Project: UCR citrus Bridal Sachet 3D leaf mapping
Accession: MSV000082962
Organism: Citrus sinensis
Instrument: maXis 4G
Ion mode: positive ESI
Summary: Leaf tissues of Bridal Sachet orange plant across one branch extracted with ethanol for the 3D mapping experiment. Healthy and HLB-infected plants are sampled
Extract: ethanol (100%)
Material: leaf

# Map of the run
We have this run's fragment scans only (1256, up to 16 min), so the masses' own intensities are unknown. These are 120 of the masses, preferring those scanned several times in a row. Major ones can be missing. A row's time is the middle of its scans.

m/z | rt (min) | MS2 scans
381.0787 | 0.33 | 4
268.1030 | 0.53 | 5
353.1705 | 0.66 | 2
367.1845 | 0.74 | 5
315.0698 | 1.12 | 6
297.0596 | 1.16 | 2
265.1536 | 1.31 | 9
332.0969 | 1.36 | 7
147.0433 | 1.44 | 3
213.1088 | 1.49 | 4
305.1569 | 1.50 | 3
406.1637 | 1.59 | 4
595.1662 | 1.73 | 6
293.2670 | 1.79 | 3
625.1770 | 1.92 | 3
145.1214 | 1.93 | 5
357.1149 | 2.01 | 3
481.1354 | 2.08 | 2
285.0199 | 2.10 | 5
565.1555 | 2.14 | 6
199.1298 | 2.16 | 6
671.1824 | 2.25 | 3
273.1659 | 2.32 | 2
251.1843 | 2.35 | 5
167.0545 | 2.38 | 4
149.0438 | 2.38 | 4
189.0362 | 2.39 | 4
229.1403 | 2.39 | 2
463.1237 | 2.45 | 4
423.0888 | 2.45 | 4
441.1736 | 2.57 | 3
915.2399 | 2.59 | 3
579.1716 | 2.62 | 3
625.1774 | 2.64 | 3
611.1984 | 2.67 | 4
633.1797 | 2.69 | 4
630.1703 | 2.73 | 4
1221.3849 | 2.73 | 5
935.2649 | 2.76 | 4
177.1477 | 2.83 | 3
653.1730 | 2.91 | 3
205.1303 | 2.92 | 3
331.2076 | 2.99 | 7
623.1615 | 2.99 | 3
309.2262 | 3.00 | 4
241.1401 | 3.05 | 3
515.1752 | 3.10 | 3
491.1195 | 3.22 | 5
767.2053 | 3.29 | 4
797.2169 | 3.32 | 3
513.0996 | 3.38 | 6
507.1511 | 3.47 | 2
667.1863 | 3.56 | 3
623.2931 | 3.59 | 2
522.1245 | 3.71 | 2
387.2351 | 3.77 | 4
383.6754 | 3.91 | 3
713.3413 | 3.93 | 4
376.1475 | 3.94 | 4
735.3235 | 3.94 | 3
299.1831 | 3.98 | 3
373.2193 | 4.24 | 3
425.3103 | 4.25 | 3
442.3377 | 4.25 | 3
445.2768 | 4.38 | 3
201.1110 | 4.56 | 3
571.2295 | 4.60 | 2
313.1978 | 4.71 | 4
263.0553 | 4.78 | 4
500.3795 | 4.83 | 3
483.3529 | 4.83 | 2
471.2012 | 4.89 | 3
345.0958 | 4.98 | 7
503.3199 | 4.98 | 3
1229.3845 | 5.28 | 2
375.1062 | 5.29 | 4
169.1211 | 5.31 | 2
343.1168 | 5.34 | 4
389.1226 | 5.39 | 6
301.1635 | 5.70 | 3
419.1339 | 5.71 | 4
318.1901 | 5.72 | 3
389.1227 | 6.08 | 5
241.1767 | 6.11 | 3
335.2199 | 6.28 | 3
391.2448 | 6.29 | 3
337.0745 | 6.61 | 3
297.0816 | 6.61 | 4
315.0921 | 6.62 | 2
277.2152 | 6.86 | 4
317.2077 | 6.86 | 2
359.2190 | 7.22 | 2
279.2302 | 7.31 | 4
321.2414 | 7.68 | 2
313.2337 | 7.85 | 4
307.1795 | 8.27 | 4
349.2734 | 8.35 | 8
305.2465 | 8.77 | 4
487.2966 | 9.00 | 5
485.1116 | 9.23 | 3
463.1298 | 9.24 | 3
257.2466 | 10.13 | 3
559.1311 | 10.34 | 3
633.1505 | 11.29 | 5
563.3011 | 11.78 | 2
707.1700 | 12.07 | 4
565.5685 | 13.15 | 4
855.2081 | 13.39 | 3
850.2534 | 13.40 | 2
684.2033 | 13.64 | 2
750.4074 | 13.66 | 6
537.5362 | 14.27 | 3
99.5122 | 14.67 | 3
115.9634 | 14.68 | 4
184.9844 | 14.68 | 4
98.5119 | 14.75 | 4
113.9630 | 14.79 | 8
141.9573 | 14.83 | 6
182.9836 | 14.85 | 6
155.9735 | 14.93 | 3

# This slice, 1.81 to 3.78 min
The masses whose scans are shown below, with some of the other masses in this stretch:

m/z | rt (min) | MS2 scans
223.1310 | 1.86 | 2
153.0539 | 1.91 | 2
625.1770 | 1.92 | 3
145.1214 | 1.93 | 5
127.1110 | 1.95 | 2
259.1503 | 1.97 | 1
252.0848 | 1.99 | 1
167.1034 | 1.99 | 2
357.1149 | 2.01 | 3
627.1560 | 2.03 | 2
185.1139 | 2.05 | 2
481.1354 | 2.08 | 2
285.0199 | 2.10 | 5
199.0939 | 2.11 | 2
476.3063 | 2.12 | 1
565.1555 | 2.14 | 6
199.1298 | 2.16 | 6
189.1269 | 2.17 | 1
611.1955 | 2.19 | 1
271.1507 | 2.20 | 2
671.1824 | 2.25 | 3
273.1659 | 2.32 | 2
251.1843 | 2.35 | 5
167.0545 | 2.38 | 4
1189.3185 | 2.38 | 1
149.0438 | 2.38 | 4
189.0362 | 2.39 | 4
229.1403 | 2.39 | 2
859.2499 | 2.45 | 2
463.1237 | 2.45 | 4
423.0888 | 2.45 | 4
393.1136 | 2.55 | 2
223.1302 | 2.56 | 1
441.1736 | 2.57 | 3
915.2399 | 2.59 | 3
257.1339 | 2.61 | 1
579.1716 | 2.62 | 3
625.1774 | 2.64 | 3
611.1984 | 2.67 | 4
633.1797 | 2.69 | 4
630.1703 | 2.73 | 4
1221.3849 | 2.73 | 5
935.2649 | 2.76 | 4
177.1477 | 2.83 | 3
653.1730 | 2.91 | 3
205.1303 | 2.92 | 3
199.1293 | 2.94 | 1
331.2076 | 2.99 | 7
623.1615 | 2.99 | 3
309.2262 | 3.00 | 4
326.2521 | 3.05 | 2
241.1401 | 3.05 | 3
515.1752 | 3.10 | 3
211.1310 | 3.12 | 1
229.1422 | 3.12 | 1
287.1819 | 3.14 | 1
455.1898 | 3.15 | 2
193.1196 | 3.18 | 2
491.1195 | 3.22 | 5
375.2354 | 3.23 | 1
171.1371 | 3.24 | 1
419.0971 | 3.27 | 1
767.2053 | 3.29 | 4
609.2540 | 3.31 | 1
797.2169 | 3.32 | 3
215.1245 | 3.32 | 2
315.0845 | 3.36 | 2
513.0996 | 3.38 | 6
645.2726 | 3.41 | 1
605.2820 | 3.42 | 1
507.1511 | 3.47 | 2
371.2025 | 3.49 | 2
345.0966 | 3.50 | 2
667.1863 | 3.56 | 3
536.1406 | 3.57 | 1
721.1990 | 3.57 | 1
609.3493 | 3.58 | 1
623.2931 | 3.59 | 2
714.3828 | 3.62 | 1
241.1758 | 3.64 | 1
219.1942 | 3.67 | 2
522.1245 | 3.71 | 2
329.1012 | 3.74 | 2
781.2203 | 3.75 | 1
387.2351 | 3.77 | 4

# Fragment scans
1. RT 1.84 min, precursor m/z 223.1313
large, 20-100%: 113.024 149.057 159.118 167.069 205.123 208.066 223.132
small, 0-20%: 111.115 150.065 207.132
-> Tentative composition C13H19O3+.

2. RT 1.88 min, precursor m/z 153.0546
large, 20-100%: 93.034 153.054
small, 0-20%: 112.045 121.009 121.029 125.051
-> Likely formula C8H8O3 ([M+H]+, ion C8H9O3+). Estimated probability 0.82.
Fragment ions:
- 153.054 = C8H9O3+ precursor
- 121.029 = C7H5O2+ (CH4O lost)
- 93.034 = C6H5O+ (C2H4O2 lost)
Chance of each structure for C8H8O3 [M+H]+:
- methyl oxepine-3-carboxylate, COC(=O)C1=COC=CC=C1 (0.40)
- Methyl furfuracrylate, COC(=O)C=Cc1ccco1 (0.08)
- methyl 7-oxabicyclo[4.1.0]hepta-2,4-diene-2-carboxylate, COC(=O)C1=CC=CC2OC12 (0.04)
- 3-Methoxy-2,5-toluquinone, COC1=CC(=O)C=C(C)C1=O (0.04)
- not listed (0.44)

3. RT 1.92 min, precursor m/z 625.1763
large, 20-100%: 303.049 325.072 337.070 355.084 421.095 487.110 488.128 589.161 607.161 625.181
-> Losses from the precursor: H2O to 607.161. Formula: undetermined. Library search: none.

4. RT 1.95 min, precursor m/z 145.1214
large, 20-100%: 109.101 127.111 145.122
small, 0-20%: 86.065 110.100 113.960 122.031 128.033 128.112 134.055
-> Likely formula C8H16O2 ([M+H]+, ion C8H17O2+). Estimated probability 0.86.
Fragment ions:
- 145.122 = C8H17O2+ precursor
- 127.111 = C8H15O+ (H2O lost)
- 109.101 = C8H13+ (2 H2O lost)
Chance of each structure for C8H16O2 [M+H]+:
- Tetrahydro-2,5-dimethyl-2H-pyranmethanol, CC1CCC(C)(CO)OC1 (0.13)
- not listed (0.87)

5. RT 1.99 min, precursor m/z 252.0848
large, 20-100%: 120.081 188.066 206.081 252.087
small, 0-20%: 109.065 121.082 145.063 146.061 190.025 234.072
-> [M+H]+ of C12H13NO5, probably n-carboxyacetyl-d-phenylalanine, O=C(O)CC(=O)NC(Cc1ccccc1)C(=O)O. Estimated probability 0.73.
Fragment ions:
- 252.087 = C12H14NO5+ precursor
- 206.081 = C11H12NO3+ (CH2O2 lost)
- 120.081 = C8H10N+ phenylalanine immonium
- 109.065 = C7H9O+ (C5H5NO4 lost)
Chance of each structure for C12H13NO5 [M+H]+:
- n-carboxyacetyl-d-phenylalanine, O=C(O)CC(=O)NC(Cc1ccccc1)C(=O)O (0.73)
- not listed (0.27)

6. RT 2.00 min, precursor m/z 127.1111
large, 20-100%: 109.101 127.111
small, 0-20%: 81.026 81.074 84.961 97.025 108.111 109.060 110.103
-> Appears at about the same time as scan 4, and the two masses fit one molecule, C8H16O2, as [M+H]+ there and [M+H-H2O]+ here. So this ion is probably C8H15O+.
Fragment ions:
- 127.111 = C8H15O+ precursor
- 109.101 = C8H13+ (H2O lost)

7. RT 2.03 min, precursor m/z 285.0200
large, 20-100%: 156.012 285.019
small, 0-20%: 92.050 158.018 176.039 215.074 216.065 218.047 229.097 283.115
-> [M+H]+ of C10H9ClN4O2S; best candidate, uncertain: Sulfachloropyridazine, Nc1ccc(S(=O)(=O)Nc2ccc(Cl)nn2)cc1. Estimated probability 0.58. Likely class: Benzene and substituted derivatives.
Fragment ions:
- 285.019 = C10H10ClN4O2S+ precursor
- 156.012 = C6H6NO2S+ (C4H4ClN3 lost)
- 92.050 = C6H6N+ (C4H4ClN3O2S lost)
Chance of each structure for C10H9ClN4O2S [M+H]+:
- Sulfachloropyridazine, Nc1ccc(S(=O)(=O)Nc2ccc(Cl)nn2)cc1 (0.58)
- Sulfaclozine, Nc1ccc(S(=O)(=O)Nc2cncc(Cl)n2)cc1 (0.21)
- not listed (0.21)

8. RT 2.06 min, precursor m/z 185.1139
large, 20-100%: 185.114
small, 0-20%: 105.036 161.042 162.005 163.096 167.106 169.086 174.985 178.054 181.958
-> Tentative composition C6H13N6O+. This ion alone may not settle the call.

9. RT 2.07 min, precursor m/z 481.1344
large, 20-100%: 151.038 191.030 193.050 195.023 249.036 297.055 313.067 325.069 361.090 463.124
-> Tentative composition C22H25O12+. This ion alone may not settle the call. Estimated probability 0.62.
Fragment ions:
- 463.124 = C22H23O11+ (H2O lost)
- 361.090 = C18H17O8+ (C4H8O4 lost)
- 313.067 = C17H13O6+ (C5H12O6 lost)
- 249.036 = C12H9O6+
- 193.050 = C10H9O4+
- 151.038 = C8H7O3+

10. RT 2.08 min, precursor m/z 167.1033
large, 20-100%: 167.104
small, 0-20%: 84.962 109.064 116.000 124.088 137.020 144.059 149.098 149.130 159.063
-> Appears at about the same time as scan 4, and the two masses fit one molecule, C8H16O2, as [M+H]+ there and [M+Na]+ here. From this scan alone: Tentative composition C6H11N6+. This scan alone may not settle the call.

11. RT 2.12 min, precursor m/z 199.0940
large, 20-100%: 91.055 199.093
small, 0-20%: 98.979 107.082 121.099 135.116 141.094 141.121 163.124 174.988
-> Composition C8H16NaO4+; not identified further. This ion alone may not settle the call.

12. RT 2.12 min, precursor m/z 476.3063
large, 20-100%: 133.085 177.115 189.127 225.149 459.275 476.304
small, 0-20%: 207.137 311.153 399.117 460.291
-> Tentative composition C20H46NO11+. This scan alone may not settle the call.

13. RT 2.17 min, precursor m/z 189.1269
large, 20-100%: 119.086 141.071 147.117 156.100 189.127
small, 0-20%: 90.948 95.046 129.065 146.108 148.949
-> Composition C13H17O+; not identified further. This scan alone may not settle the call.

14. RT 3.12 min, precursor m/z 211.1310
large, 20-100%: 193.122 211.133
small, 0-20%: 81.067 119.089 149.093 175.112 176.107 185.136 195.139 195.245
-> Composition C12H19O3+; not identified further. This scan alone may not settle the call.

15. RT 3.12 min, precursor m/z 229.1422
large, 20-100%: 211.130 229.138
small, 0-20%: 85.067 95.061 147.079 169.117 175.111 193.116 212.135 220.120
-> Tentative composition C12H21O4+. This ion alone may not settle the call. Estimated probability 0.78.
Fragment ions:
- 211.130 = C12H19O3+ (H2O lost)
- 175.111 = C12H15O+ (3 H2O lost)
- 147.079 = C10H11O+

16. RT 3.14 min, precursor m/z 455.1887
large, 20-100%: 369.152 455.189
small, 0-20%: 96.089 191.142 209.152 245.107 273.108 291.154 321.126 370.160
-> Likely formula C20H32O10 ([M+Na]+, ion C20H32NaO10+). This scan alone may not settle the call. Estimated probability 0.76.
Fragment ions:
- 455.189 = C20H32NaO10+ precursor
- 291.154 = C15H24NaO4+ (C5H8O6 lost)
- 273.108 = C14H18NaO4+ (C6H14O6 lost)
- 191.142 = C13H19O+

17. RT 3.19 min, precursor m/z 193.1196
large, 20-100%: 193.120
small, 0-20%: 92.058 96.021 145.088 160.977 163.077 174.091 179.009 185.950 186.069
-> Composition C10H18NaO2+; not identified further. This ion alone may not settle the call.

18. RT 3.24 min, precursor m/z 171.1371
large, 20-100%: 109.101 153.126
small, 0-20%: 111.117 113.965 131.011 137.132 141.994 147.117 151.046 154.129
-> Losses from the precursor: H2O to 153.126, C2H4O2 to 111.117. Ranked ion formulas (unconfirmed): C10H19O2+ 0.90. Top candidate: [M+H]+ of C10H18O2. Assuming C10H19O2+: fragments: 153.126 C10H17O+, 111.117 C8H15+, 109.101 C8H13+. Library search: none.

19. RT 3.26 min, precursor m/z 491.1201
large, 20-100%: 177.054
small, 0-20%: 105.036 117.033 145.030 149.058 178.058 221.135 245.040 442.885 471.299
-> Tentative composition C23H23O12+. This scan alone may not settle the call. Estimated probability 0.79.
Fragment ions:
- 177.054 = C10H9O3+

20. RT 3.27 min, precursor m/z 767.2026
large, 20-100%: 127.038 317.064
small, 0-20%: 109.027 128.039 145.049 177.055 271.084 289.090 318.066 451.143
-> Likely formula C34H38O20 ([M+H]+, ion C34H39O20+). Estimated probability 0.79.
Fragment ions:
- 451.143 = C18H27O13+
- 317.064 = C16H13O7+
- 289.090 = C12H17O8+
- 177.055 = C10H9O3+
- 145.049 = C6H9O4+
- 127.038 = C6H7O3+
- 109.027 = C6H5O2+
Chance of each structure for C34H38O20 [M+H]+:
- COc1cc(-c2oc3cc(O)cc(O)c3c(=O)c2OC2OC(COC(=O)CC(C)(O)CC(=O)O)C(O)C(O)C2OC2OC(C)C(=O)C(O)C2O)ccc1O (in silico) (0.11)
- not listed (0.89)

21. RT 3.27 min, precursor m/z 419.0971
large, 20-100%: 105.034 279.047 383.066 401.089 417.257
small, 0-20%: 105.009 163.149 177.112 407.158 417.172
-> Composition C20H19O10+; not identified further. This scan alone may not settle the call. Some main peaks are unassigned, so the spectrum may be mixed.

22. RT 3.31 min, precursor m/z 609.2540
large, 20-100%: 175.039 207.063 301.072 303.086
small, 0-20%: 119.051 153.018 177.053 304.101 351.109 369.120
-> Formula: undetermined. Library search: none.

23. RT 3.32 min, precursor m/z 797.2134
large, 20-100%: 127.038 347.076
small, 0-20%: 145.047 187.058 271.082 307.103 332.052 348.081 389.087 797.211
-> Likely formula C35H40O21 ([M+H]+, ion C35H41O21+). Estimated probability 0.87.
Fragment ions:
- 797.211 = C35H41O21+ precursor
- 389.087 = C19H17O9+
- 347.076 = C17H15O8+
- 307.103 = C12H19O9+
- 271.082 = C12H15O7+
- 187.058 = C8H11O5+
- 127.038 = C6H7O3+

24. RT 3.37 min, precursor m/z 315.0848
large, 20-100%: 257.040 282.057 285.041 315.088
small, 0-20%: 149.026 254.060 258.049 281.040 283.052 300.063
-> Likely formula C17H14O6 ([M+H]+, ion C17H15O6+).

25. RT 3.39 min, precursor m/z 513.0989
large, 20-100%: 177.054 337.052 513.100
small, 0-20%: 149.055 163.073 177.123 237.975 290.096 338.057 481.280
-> Tentative composition C23H22NaO12+.

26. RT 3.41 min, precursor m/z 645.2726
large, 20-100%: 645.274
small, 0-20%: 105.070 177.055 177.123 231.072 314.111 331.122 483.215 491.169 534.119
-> Losses from the precursor: C6H10O5 to 483.215. Formula: undetermined. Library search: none.

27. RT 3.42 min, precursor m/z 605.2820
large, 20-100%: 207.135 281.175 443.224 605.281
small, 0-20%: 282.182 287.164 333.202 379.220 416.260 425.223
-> Losses from the precursor: C6H10O5 to 443.224, C12H20O10 to 281.175. Formula: undetermined. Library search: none.

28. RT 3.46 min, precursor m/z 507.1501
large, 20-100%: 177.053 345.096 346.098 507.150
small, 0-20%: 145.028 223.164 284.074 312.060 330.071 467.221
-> Tentative composition C24H27O12+. Estimated probability 0.70. Likely class: Flavonoids.
Fragment ions:
- 507.150 = C24H27O12+ precursor
- 345.096 = C18H17O7+ (C6H10O5 lost)
- 177.053 = C10H9O3+
- 145.028 = C9H5O2+

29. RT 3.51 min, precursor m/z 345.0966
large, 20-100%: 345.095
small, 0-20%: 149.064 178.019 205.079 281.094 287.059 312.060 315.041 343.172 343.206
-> Tentative composition C18H17O7+.

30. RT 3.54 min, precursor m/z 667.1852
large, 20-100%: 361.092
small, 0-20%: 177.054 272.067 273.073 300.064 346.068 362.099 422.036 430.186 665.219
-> Tentative composition C30H35O17+. Estimated probability 0.83.
Fragment ions:
- 361.092 = C18H17O8+
- 177.054 = C10H9O3+
Chance of each structure for C30H34O17 [M+H]+:
- Sudachiin C, COc1cc(-c2cc(=O)c3c(O)c(OC)c(OC4OC(COC(=O)CC(C)(O)COC=O)C(O)C(O)C4O)c(OC)c3o2)ccc1O (0.09)
- COc1cc(-c2cc(=O)c3c(O)c(OC)c(OC(=O)CC(C)(O)CC(=O)O)c(OC)c3o2)ccc1OC1OC(CO)C(O)C(O)C1O (0.05)
- Sudachiin B, COc1cc(-c2cc(=O)c3c(O)c(OC)c(O)c(OC)c3o2)ccc1OC1OC(COC(=O)CC(C)(O)COC=O)C(O)C(O)C1O (0.04)
- not listed (0.82)

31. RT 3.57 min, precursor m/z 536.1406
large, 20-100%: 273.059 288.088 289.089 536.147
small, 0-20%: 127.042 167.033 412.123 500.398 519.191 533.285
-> Ranked ion formulas (unconfirmed): C24H26NO13+ 0.34. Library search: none.

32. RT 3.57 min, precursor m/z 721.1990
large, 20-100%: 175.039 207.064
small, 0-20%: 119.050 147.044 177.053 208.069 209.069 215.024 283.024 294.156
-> Tentative composition C33H37O18+. Estimated probability 0.67.
Fragment ions:
- 207.064 = C11H11O4+
- 177.053 = C10H9O3+
- 175.039 = C10H7O3+
- 147.044 = C9H7O2+

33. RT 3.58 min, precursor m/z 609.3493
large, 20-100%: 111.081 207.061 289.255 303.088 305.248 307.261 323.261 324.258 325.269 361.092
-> Formula: undetermined. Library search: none.

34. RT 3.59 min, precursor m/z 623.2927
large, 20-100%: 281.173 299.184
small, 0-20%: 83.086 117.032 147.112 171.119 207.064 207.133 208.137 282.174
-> Losses from the precursor: C12H20O10 to 299.184. Formula: undetermined. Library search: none.

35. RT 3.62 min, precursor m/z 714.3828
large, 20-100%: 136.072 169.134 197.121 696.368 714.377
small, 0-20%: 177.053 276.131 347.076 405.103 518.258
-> Likely formula C35H51N7O9 ([M+H]+, ion C35H52N7O9+). This scan alone may not settle the call. Estimated probability 0.92.
Fragment ions:
- 714.377 = C35H52N7O9+ precursor
- 696.368 = C35H50N7O8+ (H2O lost)
- 405.103 = C17H17N4O8+
- 169.134 = C9H17N2O+
- 136.072 = C3H10N3O3+
Chance of each structure for C35H51N7O9 [M+H]+:
- CC(C)C1NC(=O)C2CCCN2C(=O)C(C(C)C)NC(=O)C2CCCN2C(=O)C(C(C)O)NC(=O)CNC(=O)C(Cc2ccc(O)cc2)NC1=O (in silico) (0.19)
- not listed (0.81)

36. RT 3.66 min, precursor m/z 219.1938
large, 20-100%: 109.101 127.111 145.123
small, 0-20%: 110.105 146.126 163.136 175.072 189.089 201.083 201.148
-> Tentative composition C12H27O3+. Estimated probability 0.50.
Fragment ions:
- 145.123 = C8H17O2+ (C4H10O lost)
- 109.101 = C8H13+

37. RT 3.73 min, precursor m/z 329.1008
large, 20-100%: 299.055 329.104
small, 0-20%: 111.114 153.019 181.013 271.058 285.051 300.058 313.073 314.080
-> Likely formula C18H16O6 ([M+H]+, ion C18H17O6+). This scan alone may not settle the call. Estimated probability 0.84.
Fragment ions:
- 329.104 = C18H17O6+ precursor
- 313.073 = C17H13O6+ (CH4 lost)
- 299.055 = C16H11O6+ (C2H6 lost)
- 271.058 = C15H11O5+ (C3H6O lost)
- 181.013 = C8H5O5+ (C10H12O lost)
- 153.019 = C7H5O4+ (C11H12O2 lost)
Chance of each structure for C18H16O6 [M+H]+:
- 4'-Hydroxy-5,6,7-trimethoxyflavone, COc1cc2oc(-c3ccc(O)cc3)cc(=O)c2c(OC)c1OC (0.06)
- 5-Hydroxy-7,8,4'-trimethoxyflavone, COc1ccc(-c2cc(=O)c3c(O)cc(OC)c(OC)c3o2)cc1 (0.05)
- not listed (0.89)

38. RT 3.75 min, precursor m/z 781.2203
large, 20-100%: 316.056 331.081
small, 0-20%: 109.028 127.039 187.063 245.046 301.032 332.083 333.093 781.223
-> Tentative composition C35H41O20+. Estimated probability 0.82.
Fragment ions:
- 781.223 = C35H41O20+ precursor
- 331.081 = C17H15O7+
- 301.032 = C15H9O7+
- 127.039 = C6H7O3+
- 109.028 = C6H5O2+

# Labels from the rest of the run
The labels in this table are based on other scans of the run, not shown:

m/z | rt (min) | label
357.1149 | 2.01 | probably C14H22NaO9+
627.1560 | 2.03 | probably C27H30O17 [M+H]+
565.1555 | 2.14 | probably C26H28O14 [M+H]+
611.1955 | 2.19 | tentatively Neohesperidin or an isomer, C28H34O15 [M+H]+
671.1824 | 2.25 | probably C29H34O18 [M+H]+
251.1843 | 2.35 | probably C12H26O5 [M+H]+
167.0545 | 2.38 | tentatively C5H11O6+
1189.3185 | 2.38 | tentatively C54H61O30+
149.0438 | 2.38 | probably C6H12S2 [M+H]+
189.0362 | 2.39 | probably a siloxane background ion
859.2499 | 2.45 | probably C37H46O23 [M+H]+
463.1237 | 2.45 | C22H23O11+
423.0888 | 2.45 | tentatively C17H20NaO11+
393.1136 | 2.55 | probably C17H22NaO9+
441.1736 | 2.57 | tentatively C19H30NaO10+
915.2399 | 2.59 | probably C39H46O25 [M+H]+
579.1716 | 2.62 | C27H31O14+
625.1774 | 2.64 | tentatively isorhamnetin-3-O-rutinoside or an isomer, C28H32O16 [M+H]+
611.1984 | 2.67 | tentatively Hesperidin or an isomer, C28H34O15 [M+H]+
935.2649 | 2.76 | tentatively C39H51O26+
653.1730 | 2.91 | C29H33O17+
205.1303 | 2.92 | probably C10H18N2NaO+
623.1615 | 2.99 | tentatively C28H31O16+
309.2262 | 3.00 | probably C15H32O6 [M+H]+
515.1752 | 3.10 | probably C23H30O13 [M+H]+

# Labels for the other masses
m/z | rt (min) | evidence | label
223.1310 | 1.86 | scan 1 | tentatively C13H19O3+
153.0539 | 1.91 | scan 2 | probably C8H8O3 [M+H]+
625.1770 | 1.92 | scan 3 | not assigned
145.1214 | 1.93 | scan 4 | probably C8H16O2 [M+H]+
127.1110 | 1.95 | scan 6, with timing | probably [M+H-H2O]+ of the molecule that gives 145.1214 (C8H16O2)
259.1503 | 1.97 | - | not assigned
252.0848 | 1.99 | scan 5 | likely n-carboxyacetyl-d-phenylalanine, C12H13NO5 [M+H]+
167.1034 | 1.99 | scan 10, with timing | tentatively C6H11N6+, though it may just be [M+Na]+ of the molecule that gives 145.1214 (C8H16O2)
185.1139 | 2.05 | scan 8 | tentatively C6H13N6O+
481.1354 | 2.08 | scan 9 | tentatively C22H25O12+
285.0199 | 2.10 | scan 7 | tentatively Sulfachloropyridazine, C10H9ClN4O2S [M+H]+, often an added standard
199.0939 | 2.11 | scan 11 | probably C8H16NaO4+
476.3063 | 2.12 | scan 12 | tentatively C20H46NO11+
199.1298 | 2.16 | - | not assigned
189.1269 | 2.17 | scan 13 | probably C13H17O+
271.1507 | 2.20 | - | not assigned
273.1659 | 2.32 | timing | probably [M+Na]+ of the molecule that gives 251.1843 (C12H26O5)
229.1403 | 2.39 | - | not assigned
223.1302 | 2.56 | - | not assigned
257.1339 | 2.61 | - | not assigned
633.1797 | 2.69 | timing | probably [M+Na]+ of the molecule that gives 611.1984 (tentatively Hesperidin or an isomer)
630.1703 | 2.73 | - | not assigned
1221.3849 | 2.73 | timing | probably [2M+H]+ of the molecule that gives 611.1984 (tentatively Hesperidin or an isomer)
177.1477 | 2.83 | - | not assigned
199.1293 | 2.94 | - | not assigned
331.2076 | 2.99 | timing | probably [M+Na]+ of the molecule that gives 309.2262 (C15H32O6)
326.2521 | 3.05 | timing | probably [M+NH4]+ of the molecule that gives 309.2262 (C15H32O6)
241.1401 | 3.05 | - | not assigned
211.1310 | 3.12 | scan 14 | probably C12H19O3+
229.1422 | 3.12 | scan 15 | tentatively C12H21O4+
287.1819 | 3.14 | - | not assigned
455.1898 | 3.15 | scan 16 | probably C20H32O10 [M+Na]+
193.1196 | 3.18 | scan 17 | probably C10H18NaO2+
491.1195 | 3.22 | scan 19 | tentatively C23H23O12+
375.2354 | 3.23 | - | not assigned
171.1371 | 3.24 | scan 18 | not assigned
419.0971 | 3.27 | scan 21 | probably C20H19O10+ (the spectrum may be mixed)
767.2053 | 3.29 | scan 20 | probably C34H38O20 [M+H]+
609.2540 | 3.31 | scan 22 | not assigned
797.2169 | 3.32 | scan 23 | probably C35H40O21 [M+H]+
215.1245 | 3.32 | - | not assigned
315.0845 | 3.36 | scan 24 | probably C17H14O6 [M+H]+
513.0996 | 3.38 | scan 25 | tentatively C23H22NaO12+
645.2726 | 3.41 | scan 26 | not assigned
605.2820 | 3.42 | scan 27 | not assigned
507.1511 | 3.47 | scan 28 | tentatively C24H27O12+
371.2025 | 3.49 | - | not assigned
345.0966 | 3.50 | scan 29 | tentatively C18H17O7+
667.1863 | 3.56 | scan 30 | tentatively C30H35O17+
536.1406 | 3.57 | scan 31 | not assigned
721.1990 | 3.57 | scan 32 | tentatively C33H37O18+
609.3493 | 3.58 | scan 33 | not assigned
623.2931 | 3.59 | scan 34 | not assigned
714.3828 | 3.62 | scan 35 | probably C35H51N7O9 [M+H]+
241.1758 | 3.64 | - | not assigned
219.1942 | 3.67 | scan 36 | tentatively C12H27O3+
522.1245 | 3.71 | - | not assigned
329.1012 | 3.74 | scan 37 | probably C18H16O6 [M+H]+
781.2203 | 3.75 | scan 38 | tentatively C35H41O20+
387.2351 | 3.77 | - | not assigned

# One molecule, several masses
- At 1.93 min, 2 masses probably come from one molecule, C8H16O2: 145.1214 [M+H]+ and 127.1110 [M+H-H2O]+.
- At 2.35 min, 2 masses probably come from one molecule, C12H26O5: 251.1843 [M+H]+ and 273.1659 [M+Na]+.
- At 2.67 min, 3 masses probably come from one molecule, tentatively Hesperidin or an isomer (C28H34O15): 611.1984 [M+H]+, 633.1797 [M+Na]+ and 1221.3849 [2M+H]+.
- At 3.00 min, 3 masses probably come from one molecule, C15H32O6: 309.2262 [M+H]+, 331.2076 [M+Na]+ and 326.2521 [M+NH4]+.